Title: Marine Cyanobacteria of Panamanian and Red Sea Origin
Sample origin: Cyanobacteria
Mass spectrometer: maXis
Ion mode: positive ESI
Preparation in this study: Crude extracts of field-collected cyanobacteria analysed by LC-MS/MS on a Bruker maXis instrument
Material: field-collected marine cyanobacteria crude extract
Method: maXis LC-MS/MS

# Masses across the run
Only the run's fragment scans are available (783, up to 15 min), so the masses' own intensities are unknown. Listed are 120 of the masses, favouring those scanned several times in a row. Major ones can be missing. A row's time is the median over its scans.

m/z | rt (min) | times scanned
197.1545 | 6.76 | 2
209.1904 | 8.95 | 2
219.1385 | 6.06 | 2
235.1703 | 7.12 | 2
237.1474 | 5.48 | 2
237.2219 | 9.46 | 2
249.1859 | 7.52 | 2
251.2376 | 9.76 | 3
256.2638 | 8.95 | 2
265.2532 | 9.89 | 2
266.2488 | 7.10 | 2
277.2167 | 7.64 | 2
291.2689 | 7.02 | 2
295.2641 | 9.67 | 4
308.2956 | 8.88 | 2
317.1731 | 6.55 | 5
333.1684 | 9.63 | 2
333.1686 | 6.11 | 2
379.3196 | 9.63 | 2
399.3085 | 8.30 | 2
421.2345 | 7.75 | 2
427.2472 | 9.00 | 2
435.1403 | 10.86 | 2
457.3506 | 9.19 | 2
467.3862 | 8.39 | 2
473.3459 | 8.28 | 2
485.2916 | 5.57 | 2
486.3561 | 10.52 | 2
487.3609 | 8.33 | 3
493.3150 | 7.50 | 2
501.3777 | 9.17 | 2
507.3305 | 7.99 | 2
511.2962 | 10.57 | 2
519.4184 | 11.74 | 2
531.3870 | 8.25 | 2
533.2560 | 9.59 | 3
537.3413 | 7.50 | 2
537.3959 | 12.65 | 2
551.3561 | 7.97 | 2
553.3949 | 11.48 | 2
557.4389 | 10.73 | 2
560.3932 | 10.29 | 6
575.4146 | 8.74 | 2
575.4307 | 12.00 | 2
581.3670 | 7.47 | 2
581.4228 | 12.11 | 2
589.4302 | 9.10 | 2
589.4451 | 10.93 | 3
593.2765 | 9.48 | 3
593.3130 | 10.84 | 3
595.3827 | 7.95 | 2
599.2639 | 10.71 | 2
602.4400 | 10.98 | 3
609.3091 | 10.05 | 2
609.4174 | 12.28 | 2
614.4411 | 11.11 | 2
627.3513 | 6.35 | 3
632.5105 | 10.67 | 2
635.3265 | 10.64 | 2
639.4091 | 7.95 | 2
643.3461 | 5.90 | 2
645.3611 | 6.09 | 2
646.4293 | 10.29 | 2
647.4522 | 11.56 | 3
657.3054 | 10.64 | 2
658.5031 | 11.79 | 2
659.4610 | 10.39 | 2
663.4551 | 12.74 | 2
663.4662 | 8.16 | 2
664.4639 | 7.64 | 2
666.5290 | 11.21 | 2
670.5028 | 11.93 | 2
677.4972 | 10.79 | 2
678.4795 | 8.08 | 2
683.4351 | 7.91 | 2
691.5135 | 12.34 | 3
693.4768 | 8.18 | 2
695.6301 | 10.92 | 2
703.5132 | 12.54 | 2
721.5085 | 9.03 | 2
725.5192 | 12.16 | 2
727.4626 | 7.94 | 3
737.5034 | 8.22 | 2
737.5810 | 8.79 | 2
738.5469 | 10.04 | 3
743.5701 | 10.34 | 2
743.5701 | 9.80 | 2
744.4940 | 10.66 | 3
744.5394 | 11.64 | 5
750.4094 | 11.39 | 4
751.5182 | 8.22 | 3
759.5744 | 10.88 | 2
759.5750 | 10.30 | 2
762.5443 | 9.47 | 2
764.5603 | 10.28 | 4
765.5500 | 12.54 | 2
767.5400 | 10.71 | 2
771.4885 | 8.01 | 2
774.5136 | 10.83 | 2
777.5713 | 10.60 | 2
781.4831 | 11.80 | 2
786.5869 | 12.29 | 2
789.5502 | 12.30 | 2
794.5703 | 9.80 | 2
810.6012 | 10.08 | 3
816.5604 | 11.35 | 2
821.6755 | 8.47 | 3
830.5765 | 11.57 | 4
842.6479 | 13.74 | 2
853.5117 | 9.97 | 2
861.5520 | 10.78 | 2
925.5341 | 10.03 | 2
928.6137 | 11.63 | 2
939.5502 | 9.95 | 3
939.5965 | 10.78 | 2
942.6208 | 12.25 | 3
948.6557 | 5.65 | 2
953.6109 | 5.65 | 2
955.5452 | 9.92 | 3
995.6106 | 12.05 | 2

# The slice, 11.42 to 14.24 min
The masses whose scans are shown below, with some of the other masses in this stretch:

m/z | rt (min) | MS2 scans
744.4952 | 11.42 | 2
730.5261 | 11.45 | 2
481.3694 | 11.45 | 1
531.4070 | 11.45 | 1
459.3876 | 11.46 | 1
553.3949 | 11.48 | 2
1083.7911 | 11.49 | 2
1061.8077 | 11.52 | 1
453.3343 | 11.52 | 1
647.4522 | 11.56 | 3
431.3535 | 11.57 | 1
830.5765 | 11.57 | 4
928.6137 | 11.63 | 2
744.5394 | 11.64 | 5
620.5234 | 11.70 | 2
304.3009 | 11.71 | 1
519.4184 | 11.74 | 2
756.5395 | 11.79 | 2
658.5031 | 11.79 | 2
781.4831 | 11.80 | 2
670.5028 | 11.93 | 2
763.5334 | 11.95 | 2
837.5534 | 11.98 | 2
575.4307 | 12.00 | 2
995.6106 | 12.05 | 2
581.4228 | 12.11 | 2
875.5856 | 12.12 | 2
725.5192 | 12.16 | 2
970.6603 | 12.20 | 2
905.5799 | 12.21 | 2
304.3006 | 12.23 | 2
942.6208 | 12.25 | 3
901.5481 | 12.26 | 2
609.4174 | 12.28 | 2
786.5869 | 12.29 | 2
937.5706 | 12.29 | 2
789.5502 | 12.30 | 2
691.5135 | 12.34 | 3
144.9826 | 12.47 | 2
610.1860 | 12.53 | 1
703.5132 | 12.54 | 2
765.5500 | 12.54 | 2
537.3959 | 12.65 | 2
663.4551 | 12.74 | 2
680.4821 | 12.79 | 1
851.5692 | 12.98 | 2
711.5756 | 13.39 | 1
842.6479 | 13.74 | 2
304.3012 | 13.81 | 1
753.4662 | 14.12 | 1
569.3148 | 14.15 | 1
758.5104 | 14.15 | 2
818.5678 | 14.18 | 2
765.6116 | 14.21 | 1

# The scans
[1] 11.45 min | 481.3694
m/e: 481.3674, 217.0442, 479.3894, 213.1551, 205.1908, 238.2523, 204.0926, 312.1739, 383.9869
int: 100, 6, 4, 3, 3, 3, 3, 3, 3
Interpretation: Best ion formula, uncertain: C27H54NaO3S+. Another ion of the same compound would help confirm this.

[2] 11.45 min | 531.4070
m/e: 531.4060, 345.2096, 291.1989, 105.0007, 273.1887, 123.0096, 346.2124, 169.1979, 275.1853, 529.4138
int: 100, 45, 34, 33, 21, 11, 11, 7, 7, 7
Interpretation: C30H59O5S+; most likely C30H58O5S as [M+H]+. No structure assigned.
Structure candidates for C30H58O5S [M+H]+, most likely first:
  15% Didodecyl 3,3'-sulphinylbispropionate, CCCCCCCCCCCCOC(=O)CC[S+]([O-])CCC(=O)OCCCCCCCCCCCC
  12% CCCCCCCCCCCCOC(=O)CCSCCC(=O)OCCCCCCC(O)CCCCC
  11% CCCCCCCCCCCCOC(=O)CCSCCC(=O)OCCCCCCCCCCCCO (in silico)
  62% none of these

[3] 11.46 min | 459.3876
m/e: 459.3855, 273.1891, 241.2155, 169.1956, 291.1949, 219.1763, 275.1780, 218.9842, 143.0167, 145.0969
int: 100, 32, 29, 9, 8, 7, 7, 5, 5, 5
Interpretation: Best ion formula, uncertain: C27H55O3S+.
Structure candidates for C27H54O3S [M+H]+, most likely first:
  13% CCCCCCCCCCCCOC(=O)CCS(=O)CCCCCCCCCCCC (in silico)
  87% none of these

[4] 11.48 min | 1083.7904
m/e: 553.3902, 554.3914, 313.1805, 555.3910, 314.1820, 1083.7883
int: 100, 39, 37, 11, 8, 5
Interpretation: Comes out with scan 2, and together they fit one molecule, C30H58O5S, as [M+H]+ there and [2M+Na]+ here. So this ion is probably C60H116NaO10S2+.

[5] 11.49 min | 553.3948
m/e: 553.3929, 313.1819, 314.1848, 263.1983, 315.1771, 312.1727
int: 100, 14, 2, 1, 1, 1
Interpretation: [M+Na]+ of C30H58O5S; a weak lead is CCCCCCCCCCCCOC(=O)CCSCCC(=O)OCCCCCCC(O)CCCCC or something close to it. Likely class: Carboxylic acids and derivatives. Another ion of the same compound would help confirm this.

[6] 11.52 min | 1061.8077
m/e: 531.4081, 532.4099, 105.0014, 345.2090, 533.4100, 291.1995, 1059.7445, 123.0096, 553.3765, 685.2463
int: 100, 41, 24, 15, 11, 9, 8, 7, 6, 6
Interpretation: Elutes with scan 2, and the two masses fit one molecule, C30H58O5S, as [M+H]+ there and [2M+H]+ here. That would make the ion C60H117O10S2+.

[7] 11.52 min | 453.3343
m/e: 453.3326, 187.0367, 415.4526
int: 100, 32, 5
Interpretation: Best ion formula, uncertain: C28H46NaO3+. Another ion of the same compound would help confirm this.

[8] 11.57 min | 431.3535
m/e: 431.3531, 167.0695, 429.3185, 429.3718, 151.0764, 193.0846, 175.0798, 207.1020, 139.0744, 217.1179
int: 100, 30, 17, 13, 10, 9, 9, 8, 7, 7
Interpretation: Best ion formula, uncertain: C28H47O3+.

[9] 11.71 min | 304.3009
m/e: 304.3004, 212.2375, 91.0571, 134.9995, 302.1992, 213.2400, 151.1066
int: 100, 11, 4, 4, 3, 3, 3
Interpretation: Best ion formula, uncertain: C21H38N+. This scan alone may not settle the call.

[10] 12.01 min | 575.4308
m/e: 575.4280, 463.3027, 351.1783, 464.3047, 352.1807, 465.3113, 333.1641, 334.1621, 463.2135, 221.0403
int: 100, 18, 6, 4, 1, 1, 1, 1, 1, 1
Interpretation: C33H60NaO6+; most likely C33H60O6 as [M+Na]+. No structure assigned.
Structure candidates for C33H60O6 [M+Na]+, most likely first:
  16% tris(2-ethylhexyl) cyclohexane-1,2,4-tricarboxylate, CCCCC(CC)COC(=O)C1CCC(C(=O)OCC(CC)CCCC)C(C(=O)OCC(CC)CCCC)C1
  10% tris(2-ethylhexyl) cyclohexane-1,3,5-tricarboxylate, CCCCC(CC)COC(=O)C1CC(C(=O)OCC(CC)CCCC)CC(C(=O)OCC(CC)CCCC)C1
  4% tris(2-ethylhexyl) cyclohexane-1,2,3-tricarboxylate, CCCCC(CC)COC(=O)C1CCCC(C(=O)OCC(CC)CCCC)C1C(=O)OCC(CC)CCCC
  3% tris(6-methylheptyl) cyclohexane-1,2,4-tricarboxylate, CC(C)CCCCCOC(=O)C1CCC(C(=O)OCCCCCC(C)C)C(C(=O)OCCCCCC(C)C)C1
  67% none of these

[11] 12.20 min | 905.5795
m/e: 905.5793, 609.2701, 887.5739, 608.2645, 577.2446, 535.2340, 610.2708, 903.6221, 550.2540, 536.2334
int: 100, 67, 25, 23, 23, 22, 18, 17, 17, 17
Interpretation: Neutral losses: H2O to 887.5739. Best ion formula, uncertain: C55H77N4O7+.

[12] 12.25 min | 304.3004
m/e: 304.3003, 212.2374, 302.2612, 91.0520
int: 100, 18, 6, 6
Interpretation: Composition C21H38N+; not identified further. Likely class: Benzene and substituted derivatives.

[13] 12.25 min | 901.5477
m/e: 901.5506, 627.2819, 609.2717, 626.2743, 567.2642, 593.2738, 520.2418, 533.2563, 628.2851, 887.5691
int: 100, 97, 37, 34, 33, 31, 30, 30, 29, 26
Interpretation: Best ion formula, uncertain: C55H73N4O7+. The call may need more than this one scan.
Structure candidates for C55H72N4O7 [M+H]+, most likely first:
  23% C=Cc1c(C)c2cc3nc(c4c5[nH]c(cc6nc(cc1[nH]2)C(C=O)=C6CC)c(C)c5C(=O)C4(O)C(=O)OC)C(CCC(=O)OCC=C(C)CCCC(C)CCCC(C)CCCC(C)C)C3C
  77% none of these

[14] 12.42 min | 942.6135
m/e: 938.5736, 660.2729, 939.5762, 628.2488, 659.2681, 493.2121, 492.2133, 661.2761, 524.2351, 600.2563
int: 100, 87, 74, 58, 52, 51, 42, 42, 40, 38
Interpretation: Best ion formula, uncertain: C58H80N5O6+. Another ion of the same compound would help confirm this.

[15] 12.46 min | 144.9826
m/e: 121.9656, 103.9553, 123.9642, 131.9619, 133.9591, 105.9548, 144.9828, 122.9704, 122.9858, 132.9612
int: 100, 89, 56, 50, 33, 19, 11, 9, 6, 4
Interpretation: Likely inorganic or metal-containing ion.

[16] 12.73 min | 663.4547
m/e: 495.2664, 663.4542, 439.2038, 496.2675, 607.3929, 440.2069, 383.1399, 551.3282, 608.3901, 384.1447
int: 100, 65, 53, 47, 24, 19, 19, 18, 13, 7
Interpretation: Neutral losses: C4H8 to 607.3929. Likely Tris(2,4-di-tert-butylphenyl)phosphate, CC(C)(C)c1ccc(OP(=O)(Oc2ccc(C(C)(C)C)cc2C(C)(C)C)Oc2ccc(C(C)(C)C)cc2C(C)(C)C)c(C(C)(C)C)c1 (C42H63O4P, [M+H]+). Likely class: Organic phosphoric acids and derivatives.
Structure candidates for C42H63O4P [M+H]+, most likely first:
  84% Tris(2,4-di-tert-butylphenyl)phosphate, CC(C)(C)c1ccc(OP(=O)(Oc2ccc(C(C)(C)C)cc2C(C)(C)C)Oc2ccc(C(C)(C)C)cc2C(C)(C)C)c(C(C)(C)C)c1
  16% none of these

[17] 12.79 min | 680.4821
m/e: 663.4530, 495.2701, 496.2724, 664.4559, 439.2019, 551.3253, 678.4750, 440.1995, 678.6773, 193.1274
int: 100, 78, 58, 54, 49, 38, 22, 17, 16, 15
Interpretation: Appears at about the same time as scan 16, and the two masses fit one molecule, C42H63O4P, as [M+H]+ there and [M+NH4]+ here. That would make the ion C42H67NO4P+.

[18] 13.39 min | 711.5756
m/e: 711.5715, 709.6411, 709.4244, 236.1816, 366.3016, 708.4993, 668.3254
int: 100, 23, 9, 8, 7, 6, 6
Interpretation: Best ion formula, uncertain: C42H79O8+. Another ion of the same compound would help confirm this.

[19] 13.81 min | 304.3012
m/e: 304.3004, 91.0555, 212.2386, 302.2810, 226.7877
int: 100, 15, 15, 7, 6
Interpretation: Composition C21H38N+; not identified further. Likely class: Benzene and substituted derivatives.

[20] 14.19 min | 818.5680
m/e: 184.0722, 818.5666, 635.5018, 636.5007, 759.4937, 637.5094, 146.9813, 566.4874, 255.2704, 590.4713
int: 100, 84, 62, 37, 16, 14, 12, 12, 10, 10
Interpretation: Neutral losses: C3H9N to 759.4937. Best ion formula, uncertain: C47H81NO8P+.

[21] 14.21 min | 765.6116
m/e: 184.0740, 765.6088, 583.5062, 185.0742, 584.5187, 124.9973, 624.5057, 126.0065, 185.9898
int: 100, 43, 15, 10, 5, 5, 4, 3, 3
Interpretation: A weak lead: PC 33:0, C41H82NO8P, [M+NH4]+.

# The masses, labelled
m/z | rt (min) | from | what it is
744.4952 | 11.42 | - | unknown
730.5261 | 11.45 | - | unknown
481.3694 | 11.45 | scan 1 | tentatively C27H54NaO3S+
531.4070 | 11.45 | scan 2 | probably C30H58O5S [M+H]+
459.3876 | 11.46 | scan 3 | tentatively C27H55O3S+
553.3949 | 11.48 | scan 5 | tentatively CCCCCCCCCCCCOC(=O)CCSCCC(=O)OCCCCCCC(O)CCCCC or an isomer, C30H58O5S [M+Na]+, usually a lab contaminant
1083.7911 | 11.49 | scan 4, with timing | probably [2M+Na]+ of the molecule that gives 531.4070 (C30H58O5S)
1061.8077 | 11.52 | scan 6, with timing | probably [2M+H]+ of the molecule that gives 531.4070 (C30H58O5S)
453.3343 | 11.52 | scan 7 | tentatively C28H46NaO3+
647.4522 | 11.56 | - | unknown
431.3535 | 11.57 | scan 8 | tentatively C28H47O3+
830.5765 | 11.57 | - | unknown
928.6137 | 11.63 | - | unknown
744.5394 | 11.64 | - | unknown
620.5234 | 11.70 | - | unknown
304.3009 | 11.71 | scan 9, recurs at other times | tentatively C21H38N+ (perhaps background, or a peak's tail)
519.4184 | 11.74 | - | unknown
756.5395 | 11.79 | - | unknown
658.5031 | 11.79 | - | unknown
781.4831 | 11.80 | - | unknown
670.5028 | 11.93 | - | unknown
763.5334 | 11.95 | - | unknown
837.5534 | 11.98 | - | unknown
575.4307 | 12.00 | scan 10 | probably C33H60O6 [M+Na]+
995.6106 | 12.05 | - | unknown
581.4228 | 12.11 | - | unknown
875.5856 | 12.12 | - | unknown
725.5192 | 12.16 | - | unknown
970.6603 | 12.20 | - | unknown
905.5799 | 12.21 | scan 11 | tentatively C55H77N4O7+
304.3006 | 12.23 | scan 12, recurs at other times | C21H38N+ (perhaps background, or a peak's tail)
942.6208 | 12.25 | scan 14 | tentatively C58H80N5O6+
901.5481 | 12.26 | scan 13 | tentatively C55H73N4O7+
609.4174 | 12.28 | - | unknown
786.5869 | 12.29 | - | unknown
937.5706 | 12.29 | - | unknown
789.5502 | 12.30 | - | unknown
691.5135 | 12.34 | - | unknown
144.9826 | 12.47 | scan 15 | probably an inorganic or metal-containing ion
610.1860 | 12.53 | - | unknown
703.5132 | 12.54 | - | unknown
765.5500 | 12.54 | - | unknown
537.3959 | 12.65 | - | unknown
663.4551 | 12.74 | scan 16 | likely Tris(2,4-di-tert-butylphenyl)phosphate, C42H63O4P [M+H]+, usually a lab contaminant
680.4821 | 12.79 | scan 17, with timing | probably [M+NH4]+ of the molecule that gives 663.4551 (likely Tris(2,4-di-tert-butylphenyl)phosphate), usually a lab contaminant
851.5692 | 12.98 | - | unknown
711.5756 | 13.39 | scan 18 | tentatively C42H79O8+
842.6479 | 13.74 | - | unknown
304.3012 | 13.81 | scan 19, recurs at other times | C21H38N+ (perhaps background, or a peak's tail)
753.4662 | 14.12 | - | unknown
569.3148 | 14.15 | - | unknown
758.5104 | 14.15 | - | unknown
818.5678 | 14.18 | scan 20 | tentatively C47H81NO8P+
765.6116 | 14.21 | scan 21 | tentatively PC 33:0, C41H82NO8P [M+NH4]+

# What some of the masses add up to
- At 11.45 min, 3 masses probably come from one molecule, C30H58O5S: 531.4070 [M+H]+, 1061.8077 [2M+H]+ and 1083.7911 [2M+Na]+.
- At 12.74 min, 2 masses probably come from one molecule, likely Tris(2,4-di-tert-butylphenyl)phosphate (C42H63O4P), usually a lab contaminant: 663.4551 [M+H]+ and 680.4821 [M+NH4]+.